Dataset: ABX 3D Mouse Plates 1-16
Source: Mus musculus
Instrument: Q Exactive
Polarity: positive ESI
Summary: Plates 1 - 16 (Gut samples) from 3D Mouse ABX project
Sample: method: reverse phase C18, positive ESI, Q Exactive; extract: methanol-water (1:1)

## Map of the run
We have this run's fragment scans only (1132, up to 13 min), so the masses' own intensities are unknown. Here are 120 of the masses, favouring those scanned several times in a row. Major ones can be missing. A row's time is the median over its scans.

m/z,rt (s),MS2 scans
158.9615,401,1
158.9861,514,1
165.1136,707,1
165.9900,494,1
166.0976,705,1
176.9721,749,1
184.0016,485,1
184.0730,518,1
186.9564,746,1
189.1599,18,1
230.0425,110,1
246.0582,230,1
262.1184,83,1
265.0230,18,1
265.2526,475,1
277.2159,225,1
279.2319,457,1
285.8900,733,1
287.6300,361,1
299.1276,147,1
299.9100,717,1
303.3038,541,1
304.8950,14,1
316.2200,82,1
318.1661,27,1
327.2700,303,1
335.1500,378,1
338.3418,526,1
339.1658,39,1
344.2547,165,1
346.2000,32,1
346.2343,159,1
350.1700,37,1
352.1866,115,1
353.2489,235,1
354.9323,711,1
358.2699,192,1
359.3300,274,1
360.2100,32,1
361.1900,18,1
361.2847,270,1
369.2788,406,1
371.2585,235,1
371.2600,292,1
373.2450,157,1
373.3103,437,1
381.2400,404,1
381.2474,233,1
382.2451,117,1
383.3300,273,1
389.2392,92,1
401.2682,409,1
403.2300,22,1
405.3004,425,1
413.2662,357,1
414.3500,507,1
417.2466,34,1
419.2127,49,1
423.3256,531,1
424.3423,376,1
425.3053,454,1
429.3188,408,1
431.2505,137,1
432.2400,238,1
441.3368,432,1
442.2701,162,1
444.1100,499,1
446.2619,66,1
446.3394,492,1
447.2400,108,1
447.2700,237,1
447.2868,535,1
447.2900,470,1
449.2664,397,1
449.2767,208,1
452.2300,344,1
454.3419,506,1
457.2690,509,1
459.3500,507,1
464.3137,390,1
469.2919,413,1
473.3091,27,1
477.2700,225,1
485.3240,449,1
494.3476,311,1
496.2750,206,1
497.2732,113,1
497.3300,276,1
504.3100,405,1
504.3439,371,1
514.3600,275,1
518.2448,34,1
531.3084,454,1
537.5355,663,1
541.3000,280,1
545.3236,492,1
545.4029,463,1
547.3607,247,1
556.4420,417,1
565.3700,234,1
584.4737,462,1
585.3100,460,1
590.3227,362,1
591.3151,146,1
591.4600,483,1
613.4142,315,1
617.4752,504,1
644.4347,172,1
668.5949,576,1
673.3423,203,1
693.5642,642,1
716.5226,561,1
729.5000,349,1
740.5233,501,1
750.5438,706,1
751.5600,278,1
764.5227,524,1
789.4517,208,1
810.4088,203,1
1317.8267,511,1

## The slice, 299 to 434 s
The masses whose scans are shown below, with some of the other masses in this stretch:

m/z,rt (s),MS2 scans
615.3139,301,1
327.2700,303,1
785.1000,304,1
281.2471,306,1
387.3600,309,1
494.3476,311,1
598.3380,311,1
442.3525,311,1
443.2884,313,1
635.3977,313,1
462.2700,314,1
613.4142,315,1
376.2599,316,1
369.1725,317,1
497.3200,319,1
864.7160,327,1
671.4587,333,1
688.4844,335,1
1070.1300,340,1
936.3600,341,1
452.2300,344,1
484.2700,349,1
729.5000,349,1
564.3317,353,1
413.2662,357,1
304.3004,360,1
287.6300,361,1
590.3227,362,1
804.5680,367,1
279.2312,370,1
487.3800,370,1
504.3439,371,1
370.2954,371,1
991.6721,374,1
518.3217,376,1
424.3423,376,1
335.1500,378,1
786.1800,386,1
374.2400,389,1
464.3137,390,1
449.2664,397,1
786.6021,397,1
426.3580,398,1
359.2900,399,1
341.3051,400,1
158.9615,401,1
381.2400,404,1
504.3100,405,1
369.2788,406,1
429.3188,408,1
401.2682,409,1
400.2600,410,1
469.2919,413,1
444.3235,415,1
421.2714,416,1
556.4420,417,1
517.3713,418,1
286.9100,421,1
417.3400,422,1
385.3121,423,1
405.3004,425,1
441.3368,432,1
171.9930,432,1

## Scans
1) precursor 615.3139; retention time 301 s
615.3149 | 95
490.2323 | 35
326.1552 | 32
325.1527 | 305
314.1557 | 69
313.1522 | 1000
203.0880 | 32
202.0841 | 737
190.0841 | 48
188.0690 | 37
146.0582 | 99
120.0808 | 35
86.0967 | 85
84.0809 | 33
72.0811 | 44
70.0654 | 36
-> Tentatively Urobilinogen, CCC1=C(C)C(Cc2[nH]c(Cc3[nH]c(CC4NC(=O)C(C)=C4CC)c(C)c3CCC(=O)O)c(CCC(=O)O)c2C)NC1=O (C33H44N4O6, [M+Na]+). Estimated probability 0.62. Likely class: Tetrapyrroles and derivatives. A better scan would help confirm this.
Peak formulas, by exact mass:
- 615.3149 precursor
- 325.1527 C17H22N2NaO3+
- 202.0841 C10H13NNaO2+
- 190.0841 C9H13NNaO2+
- 146.0582 C7H9NNaO+
- 86.0967 C5H12N+
- 72.0811 C4H10N+
Structure candidates for C33H44N4O6 [M+Na]+, most likely first:
- Urobilinogen, CCC1=C(C)C(Cc2[nH]c(Cc3[nH]c(CC4NC(=O)C(C)=C4CC)c(C)c3CCC(=O)O)c(CCC(=O)O)c2C)NC1=O 62%
- CCC1=C(C)C(Cc2[nH]c(Cc3[nH]c(CC4NC(=O)C(CC)=C4C)c(C)c3CCC(=O)O)c(CCC(=O)O)c2C)NC1=O 6%
- none of these 32%

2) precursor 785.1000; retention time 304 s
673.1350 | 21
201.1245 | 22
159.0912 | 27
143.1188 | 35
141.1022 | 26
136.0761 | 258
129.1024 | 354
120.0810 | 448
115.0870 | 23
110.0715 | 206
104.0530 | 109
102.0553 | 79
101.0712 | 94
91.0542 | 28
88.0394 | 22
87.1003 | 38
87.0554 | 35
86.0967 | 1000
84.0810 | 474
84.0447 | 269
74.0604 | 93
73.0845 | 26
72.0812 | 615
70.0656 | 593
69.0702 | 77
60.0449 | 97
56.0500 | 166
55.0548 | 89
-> Fragments with one fitting formula: 136.0761 C8H10NO+, 129.1024 C6H13N2O+, 120.0810 C8H10N+, 110.0715 C5H8N3+, 102.0553 C4H8NO2+, 101.0712 C4H9N2O+, 86.0967 C5H12N+, 84.0810 C5H10N+, 84.0447 C4H6NO+, 74.0604 C3H8NO+, 72.0812 C4H10N+, 70.0656 C4H8N+, 69.0702 C5H9+, 60.0449 C2H6NO+, 56.0500 C3H6N+, 55.0548 C4H7+. Commonly read as 136.0761 (tyrosine immonium), 120.0810 (phenylalanine immonium), 110.0715 (histidine immonium), though other structures fit.

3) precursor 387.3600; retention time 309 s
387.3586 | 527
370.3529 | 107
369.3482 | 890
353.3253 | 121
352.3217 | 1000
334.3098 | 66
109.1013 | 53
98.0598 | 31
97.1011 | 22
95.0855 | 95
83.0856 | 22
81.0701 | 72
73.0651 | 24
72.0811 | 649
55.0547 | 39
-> Best ion formula, uncertain: C22H47N2O3+. Estimated probability 0.75.
Peak formulas, by exact mass:
- 387.3586 precursor
- 369.3482 C22H45N2O2+ loss of H2O
- 352.3217 C22H42NO2+ loss of H2O + NH3
- 334.3098 C22H40NO+ loss of 2 H2O + NH3
- 109.1013 C8H13+
- 95.0855 C7H11+
- 81.0701 C6H9+
- 72.0811 C4H10N+

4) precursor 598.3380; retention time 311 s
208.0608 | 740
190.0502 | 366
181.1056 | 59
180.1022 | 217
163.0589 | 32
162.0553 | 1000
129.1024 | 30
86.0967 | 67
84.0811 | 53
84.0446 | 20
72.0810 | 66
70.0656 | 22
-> Fragments with one fitting formula: 86.0967 C5H12N+, 84.0811 C5H10N+, 72.0810 C4H10N+.

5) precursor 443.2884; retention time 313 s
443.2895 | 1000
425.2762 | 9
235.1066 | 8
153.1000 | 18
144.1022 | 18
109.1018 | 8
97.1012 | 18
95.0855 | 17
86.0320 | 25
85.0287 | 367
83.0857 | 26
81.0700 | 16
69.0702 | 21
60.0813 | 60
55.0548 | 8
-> Best ion formula, uncertain: C26H39N2O4+. A better scan would help confirm this. Estimated probability 0.87.
Peak formulas, by exact mass:
- 443.2895 precursor
- 144.1022 C7H14NO2+
- 97.1012 C7H13+
- 95.0855 C7H11+
- 85.0287 C4H5O2+
- 83.0857 C6H11+
- 81.0700 C6H9+
- 69.0702 C5H9+
- 60.0813 C3H10N+

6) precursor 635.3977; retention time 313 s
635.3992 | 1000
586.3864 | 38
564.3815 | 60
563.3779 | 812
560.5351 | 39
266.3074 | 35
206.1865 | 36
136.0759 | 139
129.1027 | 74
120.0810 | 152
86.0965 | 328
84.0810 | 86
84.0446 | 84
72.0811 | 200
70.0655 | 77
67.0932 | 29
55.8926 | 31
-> Fragments with one fitting formula: 136.0759 C8H10NO+, 129.1027 C6H13N2O+, 120.0810 C8H10N+, 86.0965 C5H12N+, 84.0810 C5H10N+, 84.0446 C4H6NO+, 72.0811 C4H10N+, 70.0655 C4H8N+. Commonly read as 136.0759 (tyrosine immonium), 120.0810 (phenylalanine immonium), 86.0965 (leucine or isoleucine immonium), though other structures fit.

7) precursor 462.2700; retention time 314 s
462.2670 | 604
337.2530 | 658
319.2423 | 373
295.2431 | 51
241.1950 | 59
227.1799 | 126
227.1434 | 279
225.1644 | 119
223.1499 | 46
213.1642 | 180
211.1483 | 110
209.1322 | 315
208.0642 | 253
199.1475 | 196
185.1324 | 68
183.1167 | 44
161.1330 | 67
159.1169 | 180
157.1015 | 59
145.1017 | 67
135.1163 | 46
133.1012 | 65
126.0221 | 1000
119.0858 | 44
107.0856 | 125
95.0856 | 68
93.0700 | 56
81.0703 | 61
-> Best ion formula, uncertain: C26H40NO4S+. Estimated probability 0.64.
Peak formulas, by exact mass:
- 462.2670 precursor
- 337.2530 C24H33O+
- 319.2423 C24H31+
- 295.2431 C22H31+
- 241.1950 C18H25+
- 227.1799 C17H23+
- 227.1434 C16H19O+
- 225.1644 C17H21+
- 213.1642 C16H21+
- 211.1483 C16H19+
- 209.1322 C16H17+
- 208.0642 C7H14NO4S+
- 199.1475 C15H19+
- 185.1324 C14H17+
- 183.1167 C14H15+
- 161.1330 C12H17+
- 159.1169 C12H15+
- 157.1015 C12H13+
- 145.1017 C11H13+
- 135.1163 C10H15+
- 133.1012 C10H13+
- 126.0221 C2H8NO3S+
- 119.0858 C9H11+
- 107.0856 C8H11+
- 95.0856 C7H11+
- 93.0700 C7H9+
- 81.0703 C6H9+

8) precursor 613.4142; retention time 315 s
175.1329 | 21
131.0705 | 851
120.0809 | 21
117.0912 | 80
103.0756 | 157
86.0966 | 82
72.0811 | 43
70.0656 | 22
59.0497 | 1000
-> Best ion formula, uncertain: C30H61O12+. Another ion of the same compound would help confirm this. Estimated probability 0.79.
Peak formulas, by exact mass:
- 131.0705 C6H11O3+
- 117.0912 C6H13O2+
- 103.0756 C5H11O2+
- 59.0497 C3H7O+

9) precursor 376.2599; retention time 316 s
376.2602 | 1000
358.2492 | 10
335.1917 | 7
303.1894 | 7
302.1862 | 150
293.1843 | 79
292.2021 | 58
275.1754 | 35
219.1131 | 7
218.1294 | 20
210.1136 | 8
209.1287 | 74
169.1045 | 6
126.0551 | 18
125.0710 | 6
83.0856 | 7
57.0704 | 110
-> [M+H]+ of C21H33N3O3, probably CC(C)(C)C(=O)Nc1cc(NC(=O)C(C)(C)C)cc(NC(=O)C(C)(C)C)c1. Estimated probability 0.74. Likely class: Benzene and substituted derivatives.
Peak formulas, by exact mass:
- 376.2602 precursor
- 358.2492 C21H32N3O2+ loss of H2O
- 302.1862 C17H24N3O2+ loss of C4H10O
- 292.2021 C16H26N3O2+ loss of C5H8O
- 275.1754 C16H23N2O2+
- 219.1131 C12H15N2O2+
- 218.1294 C12H16N3O+
- 210.1136 C11H16NO3+
- 209.1287 C11H17N2O2+
- 126.0551 C6H8NO2+
- 125.0710 C6H9N2O+
- 83.0856 C6H11+
- 57.0704 C4H9+
Structure candidates for C21H33N3O3 [M+H]+, most likely first:
- CC(C)(C)C(=O)Nc1cc(NC(=O)C(C)(C)C)cc(NC(=O)C(C)(C)C)c1 74%
- none of these 26%

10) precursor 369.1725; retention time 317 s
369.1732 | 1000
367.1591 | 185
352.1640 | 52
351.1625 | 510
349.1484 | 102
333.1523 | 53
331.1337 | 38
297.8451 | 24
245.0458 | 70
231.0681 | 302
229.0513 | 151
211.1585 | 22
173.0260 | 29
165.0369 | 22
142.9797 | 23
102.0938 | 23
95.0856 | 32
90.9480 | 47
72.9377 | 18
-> Likely iron adduct ion: FeC18H33O4+. Estimated probability 0.64.

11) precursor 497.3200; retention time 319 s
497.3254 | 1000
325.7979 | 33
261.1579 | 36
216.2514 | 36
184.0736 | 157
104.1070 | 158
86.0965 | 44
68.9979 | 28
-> Fragments with one fitting formula: 104.1070 C5H14NO+, 86.0965 C5H12N+. Commonly read as 104.1070 (choline), though other structures fit.

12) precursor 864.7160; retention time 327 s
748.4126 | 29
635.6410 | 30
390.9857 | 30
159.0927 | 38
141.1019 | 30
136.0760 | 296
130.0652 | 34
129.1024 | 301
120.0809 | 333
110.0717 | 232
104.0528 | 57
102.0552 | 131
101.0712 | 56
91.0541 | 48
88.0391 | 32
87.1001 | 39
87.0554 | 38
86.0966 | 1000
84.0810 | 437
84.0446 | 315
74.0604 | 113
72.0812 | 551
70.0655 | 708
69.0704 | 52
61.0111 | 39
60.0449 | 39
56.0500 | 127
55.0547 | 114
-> Fragments with one fitting formula: 136.0760 C8H10NO+, 129.1024 C6H13N2O+, 120.0809 C8H10N+, 102.0552 C4H8NO2+, 101.0712 C4H9N2O+, 86.0966 C5H12N+, 84.0810 C5H10N+, 84.0446 C4H6NO+, 74.0604 C3H8NO+, 72.0812 C4H10N+, 70.0655 C4H8N+, 69.0704 C5H9+, 56.0500 C3H6N+, 55.0547 C4H7+. Commonly read as 136.0760 (tyrosine immonium), 120.0809 (phenylalanine immonium), 86.0966 (leucine or isoleucine immonium), though other structures fit.

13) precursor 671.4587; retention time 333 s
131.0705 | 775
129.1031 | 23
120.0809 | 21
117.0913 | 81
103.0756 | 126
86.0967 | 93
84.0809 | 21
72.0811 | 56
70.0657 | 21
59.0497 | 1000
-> The ion is C33H67O13+. Another ion of the same compound would help confirm this. Estimated probability 0.92.
Peak formulas, by exact mass:
- 131.0705 C6H11O3+
- 117.0913 C6H13O2+
- 103.0756 C5H11O2+
- 59.0497 C3H7O+

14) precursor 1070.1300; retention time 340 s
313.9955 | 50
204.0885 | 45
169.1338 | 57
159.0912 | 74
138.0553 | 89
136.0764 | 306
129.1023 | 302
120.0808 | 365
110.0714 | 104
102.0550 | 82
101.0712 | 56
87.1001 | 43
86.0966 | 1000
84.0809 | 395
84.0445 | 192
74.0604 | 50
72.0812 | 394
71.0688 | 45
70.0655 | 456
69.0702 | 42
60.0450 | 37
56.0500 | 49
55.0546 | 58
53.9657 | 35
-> Fragments with one fitting formula: 169.1338 C9H17N2O+, 159.0912 C10H11N2+, 138.0553 C7H8NO2+, 136.0764 C8H10NO+, 129.1023 C6H13N2O+, 120.0808 C8H10N+, 110.0714 C5H8N3+, 102.0550 C4H8NO2+, 101.0712 C4H9N2O+, 86.0966 C5H12N+, 84.0809 C5H10N+, 84.0445 C4H6NO+, 72.0812 C4H10N+, 70.0655 C4H8N+, 55.0546 C4H7+. Commonly read as 136.0764 (tyrosine immonium), 120.0808 (phenylalanine immonium), 86.0966 (leucine or isoleucine immonium), though other structures fit.

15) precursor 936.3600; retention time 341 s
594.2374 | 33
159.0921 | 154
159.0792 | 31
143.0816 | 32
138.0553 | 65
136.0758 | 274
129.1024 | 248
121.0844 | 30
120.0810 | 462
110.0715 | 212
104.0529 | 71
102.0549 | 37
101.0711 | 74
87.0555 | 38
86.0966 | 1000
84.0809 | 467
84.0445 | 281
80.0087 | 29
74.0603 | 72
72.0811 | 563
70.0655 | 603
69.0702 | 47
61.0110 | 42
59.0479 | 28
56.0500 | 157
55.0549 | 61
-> Fragments with one fitting formula: 159.0921 C10H11N2+, 138.0553 C7H8NO2+, 136.0758 C8H10NO+, 129.1024 C6H13N2O+, 120.0810 C8H10N+, 110.0715 C5H8N3+, 101.0711 C4H9N2O+, 86.0966 C5H12N+, 84.0809 C5H10N+, 84.0445 C4H6NO+, 74.0603 C3H8NO+, 72.0811 C4H10N+, 70.0655 C4H8N+, 56.0500 C3H6N+, 55.0549 C4H7+. Commonly read as 159.0921 (tryptophan immonium), 136.0758 (tyrosine immonium), 120.0810 (phenylalanine immonium), though other structures fit.

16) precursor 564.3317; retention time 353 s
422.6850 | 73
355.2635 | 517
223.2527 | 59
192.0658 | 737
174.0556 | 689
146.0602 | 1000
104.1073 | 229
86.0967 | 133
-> Ion C34H46NO6+, likely [M+H]+ of C34H45NO6; structure open. Estimated probability 0.93. Likely class: Steroids and steroid derivatives.
Peak formulas, by exact mass:
- 355.2635 C24H35O2+
- 192.0658 C10H10NO3+
- 174.0556 C10H8NO2+
- 146.0602 C9H8NO+
- 104.1073 C5H14NO+
- 86.0967 C5H12N+
Structure candidates for C34H45NO6 [M+H]+, most likely first:
- CC(CCC(=O)O)C1CCC2C3C(=O)CC4CC(OC(=O)CC5C(=O)Nc6ccccc65)CCC4(C)C3CCC12C (in silico) 14%
- CC(CCC(=O)O)C1CCC2C3CCC4CC(OC(=O)CC5C(=O)Nc6ccccc65)CCC4(C)C3CC(=O)C12C (in silico) 5%
- none of these 81%

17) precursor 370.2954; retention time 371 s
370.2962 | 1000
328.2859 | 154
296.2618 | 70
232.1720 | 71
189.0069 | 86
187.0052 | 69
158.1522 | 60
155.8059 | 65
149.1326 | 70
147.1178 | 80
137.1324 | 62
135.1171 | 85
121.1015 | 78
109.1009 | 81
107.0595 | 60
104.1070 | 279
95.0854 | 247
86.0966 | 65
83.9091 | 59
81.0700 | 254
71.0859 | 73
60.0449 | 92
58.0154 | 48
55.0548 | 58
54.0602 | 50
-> Best ion formula, uncertain: C21H40NO4+. Estimated probability 0.82.
Peak formulas, by exact mass:
- 370.2962 precursor
- 328.2859 C19H38NO3+ loss of C2H2O
- 149.1326 C11H17+
- 147.1178 C11H15+
- 137.1324 C10H17+
- 135.1171 C10H15+
- 121.1015 C9H13+
- 109.1009 C8H13+
- 104.1070 C5H14NO+
- 95.0854 C7H11+
- 86.0966 C5H12N+
- 81.0700 C6H9+
- 71.0859 C5H11+
- 60.0449 C2H6NO+
- 55.0548 C4H7+

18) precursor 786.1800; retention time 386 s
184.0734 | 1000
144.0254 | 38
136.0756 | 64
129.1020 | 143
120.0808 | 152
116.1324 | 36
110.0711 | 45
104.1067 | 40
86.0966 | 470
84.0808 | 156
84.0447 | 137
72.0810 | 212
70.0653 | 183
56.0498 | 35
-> Fragments with one fitting formula: 120.0808 C8H10N+, 86.0966 C5H12N+, 84.0808 C5H10N+, 84.0447 C4H6NO+, 72.0810 C4H10N+, 70.0653 C4H8N+. Commonly read as 120.0808 (phenylalanine immonium), 84.0808 (lysine or pipecolate immonium), 70.0653 (proline immonium), though other structures fit.

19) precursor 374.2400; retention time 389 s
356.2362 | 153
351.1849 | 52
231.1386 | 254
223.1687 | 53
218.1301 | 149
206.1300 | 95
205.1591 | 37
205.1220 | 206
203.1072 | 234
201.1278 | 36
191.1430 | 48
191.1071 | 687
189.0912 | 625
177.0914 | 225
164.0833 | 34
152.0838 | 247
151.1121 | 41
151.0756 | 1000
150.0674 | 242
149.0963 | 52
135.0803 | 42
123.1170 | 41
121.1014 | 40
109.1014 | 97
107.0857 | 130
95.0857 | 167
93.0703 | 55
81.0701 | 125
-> Fragments with one fitting formula: 149.0963 C10H13O+, 109.1014 C8H13+, 107.0857 C8H11+, 95.0857 C7H11+, 93.0703 C7H9+, 81.0701 C6H9+.

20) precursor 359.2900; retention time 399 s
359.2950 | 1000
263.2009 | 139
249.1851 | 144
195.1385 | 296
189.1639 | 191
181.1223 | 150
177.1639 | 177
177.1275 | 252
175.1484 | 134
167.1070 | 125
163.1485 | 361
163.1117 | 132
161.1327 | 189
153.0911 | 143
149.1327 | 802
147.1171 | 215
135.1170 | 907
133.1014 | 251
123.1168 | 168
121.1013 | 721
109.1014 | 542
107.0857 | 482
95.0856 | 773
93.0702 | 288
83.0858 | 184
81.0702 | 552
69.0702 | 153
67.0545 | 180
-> Fragments with one fitting formula: 149.1327 C11H17+, 147.1171 C11H15+, 135.1170 C10H15+, 133.1014 C10H13+, 123.1168 C9H15+, 121.1013 C9H13+, 109.1014 C8H13+, 107.0857 C8H11+, 95.0856 C7H11+, 93.0702 C7H9+, 83.0858 C6H11+, 81.0702 C6H9+, 69.0702 C5H9+, 67.0545 C5H7+.

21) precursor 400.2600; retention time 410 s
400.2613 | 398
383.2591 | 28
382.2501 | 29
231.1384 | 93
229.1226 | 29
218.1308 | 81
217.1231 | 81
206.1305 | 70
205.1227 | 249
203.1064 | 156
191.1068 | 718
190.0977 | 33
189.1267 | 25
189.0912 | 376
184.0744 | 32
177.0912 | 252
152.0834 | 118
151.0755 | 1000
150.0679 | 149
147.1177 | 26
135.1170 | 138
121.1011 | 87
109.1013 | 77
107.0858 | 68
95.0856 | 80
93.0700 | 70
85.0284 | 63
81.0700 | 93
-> Candidate ion formulas, none certain: C21H39NO4P+, score 0.21. Fragments with one fitting formula: 135.1170 C10H15+, 121.1011 C9H13+, 109.1013 C8H13+, 107.0858 C8H11+, 95.0856 C7H11+, 93.0700 C7H9+, 85.0284 C4H5O2+, 81.0700 C6H9+.

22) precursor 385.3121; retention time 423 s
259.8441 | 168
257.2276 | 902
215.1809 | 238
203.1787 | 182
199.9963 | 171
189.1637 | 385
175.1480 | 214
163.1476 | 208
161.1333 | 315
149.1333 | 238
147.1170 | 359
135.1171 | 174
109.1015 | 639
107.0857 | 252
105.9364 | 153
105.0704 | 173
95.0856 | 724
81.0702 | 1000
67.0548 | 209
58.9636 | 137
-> The ion is C26H41O2+. Estimated probability 0.98. Likely class: Steroids and steroid derivatives.
Peak formulas, by exact mass:
- 257.2276 C19H29+
- 203.1787 C15H23+
- 189.1637 C14H21+
- 175.1480 C13H19+
- 163.1476 C12H19+
- 161.1333 C12H17+
- 149.1333 C11H17+
- 147.1170 C11H15+
- 135.1171 C10H15+
- 109.1015 C8H13+
- 107.0857 C8H11+
- 105.0704 C8H9+
- 95.0856 C7H11+
- 81.0702 C6H9+
- 67.0548 C5H7+

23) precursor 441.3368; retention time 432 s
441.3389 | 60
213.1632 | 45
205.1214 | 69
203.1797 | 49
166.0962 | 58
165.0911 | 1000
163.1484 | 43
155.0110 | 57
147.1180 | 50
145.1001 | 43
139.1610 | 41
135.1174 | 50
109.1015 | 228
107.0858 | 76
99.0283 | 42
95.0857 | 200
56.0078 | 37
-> The ion is C29H45O3+. Estimated probability 1.00. Likely class: Prenol lipids.
Peak formulas, by exact mass:
- 441.3389 precursor
- 213.1632 C16H21+
- 203.1797 C15H23+
- 165.0911 C10H13O2+
- 163.1484 C12H19+
- 147.1180 C11H15+
- 135.1174 C10H15+
- 109.1015 C8H13+
- 107.0858 C8H11+
- 95.0857 C7H11+
Structure candidates for C29H44O3 [M+H]+, most likely first:
- Vatiquinone, CC(C)=CCCC(C)=CCCC(C)=CCCC(C)(O)CCC1=C(C)C(=O)C(C)=C(C)C1=O 33%
- 13'-hydroxy-alpha-tocotrienol, CC(=CCCC(C)=CCCC(C)=CCCC1(C)CCc2c(C)c(O)c(C)c(C)c2O1)CO 7%
- CC(C)=CCCC(C)=CCCC(C)=CCCC1(C)CCc2c(CO)c(O)c(C)c(C)c2O1 3%
- none of these 57%

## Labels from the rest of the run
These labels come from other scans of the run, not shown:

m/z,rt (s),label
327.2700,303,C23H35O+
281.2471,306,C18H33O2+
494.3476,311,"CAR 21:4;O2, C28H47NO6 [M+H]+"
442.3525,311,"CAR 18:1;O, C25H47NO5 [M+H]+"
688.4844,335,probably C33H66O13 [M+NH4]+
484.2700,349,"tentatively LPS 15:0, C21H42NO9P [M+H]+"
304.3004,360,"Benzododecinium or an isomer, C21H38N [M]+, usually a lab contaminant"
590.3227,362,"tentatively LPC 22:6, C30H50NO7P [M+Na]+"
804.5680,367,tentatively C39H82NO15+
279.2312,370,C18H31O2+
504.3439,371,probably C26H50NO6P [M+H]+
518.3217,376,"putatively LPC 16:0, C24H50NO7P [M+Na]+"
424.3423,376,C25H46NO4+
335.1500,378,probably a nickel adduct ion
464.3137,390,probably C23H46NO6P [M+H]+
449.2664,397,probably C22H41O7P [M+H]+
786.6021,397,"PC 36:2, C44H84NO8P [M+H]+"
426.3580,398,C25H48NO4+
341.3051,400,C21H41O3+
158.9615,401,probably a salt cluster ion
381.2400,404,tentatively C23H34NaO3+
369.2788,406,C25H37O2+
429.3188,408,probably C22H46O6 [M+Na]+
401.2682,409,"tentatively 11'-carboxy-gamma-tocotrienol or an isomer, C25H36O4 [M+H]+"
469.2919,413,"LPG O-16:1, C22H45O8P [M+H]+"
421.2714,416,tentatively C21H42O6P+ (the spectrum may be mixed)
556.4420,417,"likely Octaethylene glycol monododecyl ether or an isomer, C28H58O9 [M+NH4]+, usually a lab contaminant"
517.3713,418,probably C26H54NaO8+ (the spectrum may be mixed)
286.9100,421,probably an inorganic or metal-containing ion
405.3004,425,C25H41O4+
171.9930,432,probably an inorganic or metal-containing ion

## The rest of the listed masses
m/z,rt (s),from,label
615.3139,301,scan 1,"tentatively Urobilinogen, C33H44N4O6 [M+Na]+"
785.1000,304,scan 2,unassigned
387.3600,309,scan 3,tentatively C22H47N2O3+
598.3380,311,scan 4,unassigned
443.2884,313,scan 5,tentatively C26H39N2O4+
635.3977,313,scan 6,unassigned
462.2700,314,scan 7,tentatively C26H40NO4S+
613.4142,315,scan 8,tentatively C30H61O12+
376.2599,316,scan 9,"likely CC(C)(C)C(=O)Nc1cc(NC(=O)C(C)(C)C)cc(NC(=O)C(C)(C)C)c1, C21H33N3O3 [M+H]+, usually a lab contaminant"
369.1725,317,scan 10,probably an iron adduct ion
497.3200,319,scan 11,unassigned
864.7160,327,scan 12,unassigned
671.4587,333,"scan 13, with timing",probably [M+H]+ of the molecule that gives 688.4844 (C33H66O13)
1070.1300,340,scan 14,unassigned
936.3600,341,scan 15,unassigned
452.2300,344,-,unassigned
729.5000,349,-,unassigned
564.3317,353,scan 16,probably C34H45NO6 [M+H]+
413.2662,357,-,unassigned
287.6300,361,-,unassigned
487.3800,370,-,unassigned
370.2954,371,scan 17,tentatively C21H40NO4+
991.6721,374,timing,probably [2M+H]+ of the molecule that gives 518.3217 (putatively LPC 16:0)
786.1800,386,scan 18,unassigned
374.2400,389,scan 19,unassigned
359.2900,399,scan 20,unassigned
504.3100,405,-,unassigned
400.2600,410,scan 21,unassigned
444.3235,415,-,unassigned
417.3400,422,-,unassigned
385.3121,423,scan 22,C26H41O2+
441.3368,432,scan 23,C29H45O3+

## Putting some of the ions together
- At 335 s, 2 masses probably come from one molecule, C33H66O13: 688.4844 [M+NH4]+ and 671.4587 [M+H]+.
- At 376 s, 2 masses probably come from one molecule, putatively LPC 16:0 (C24H50NO7P): 518.3217 [M+Na]+ and 991.6721 [2M+H]+.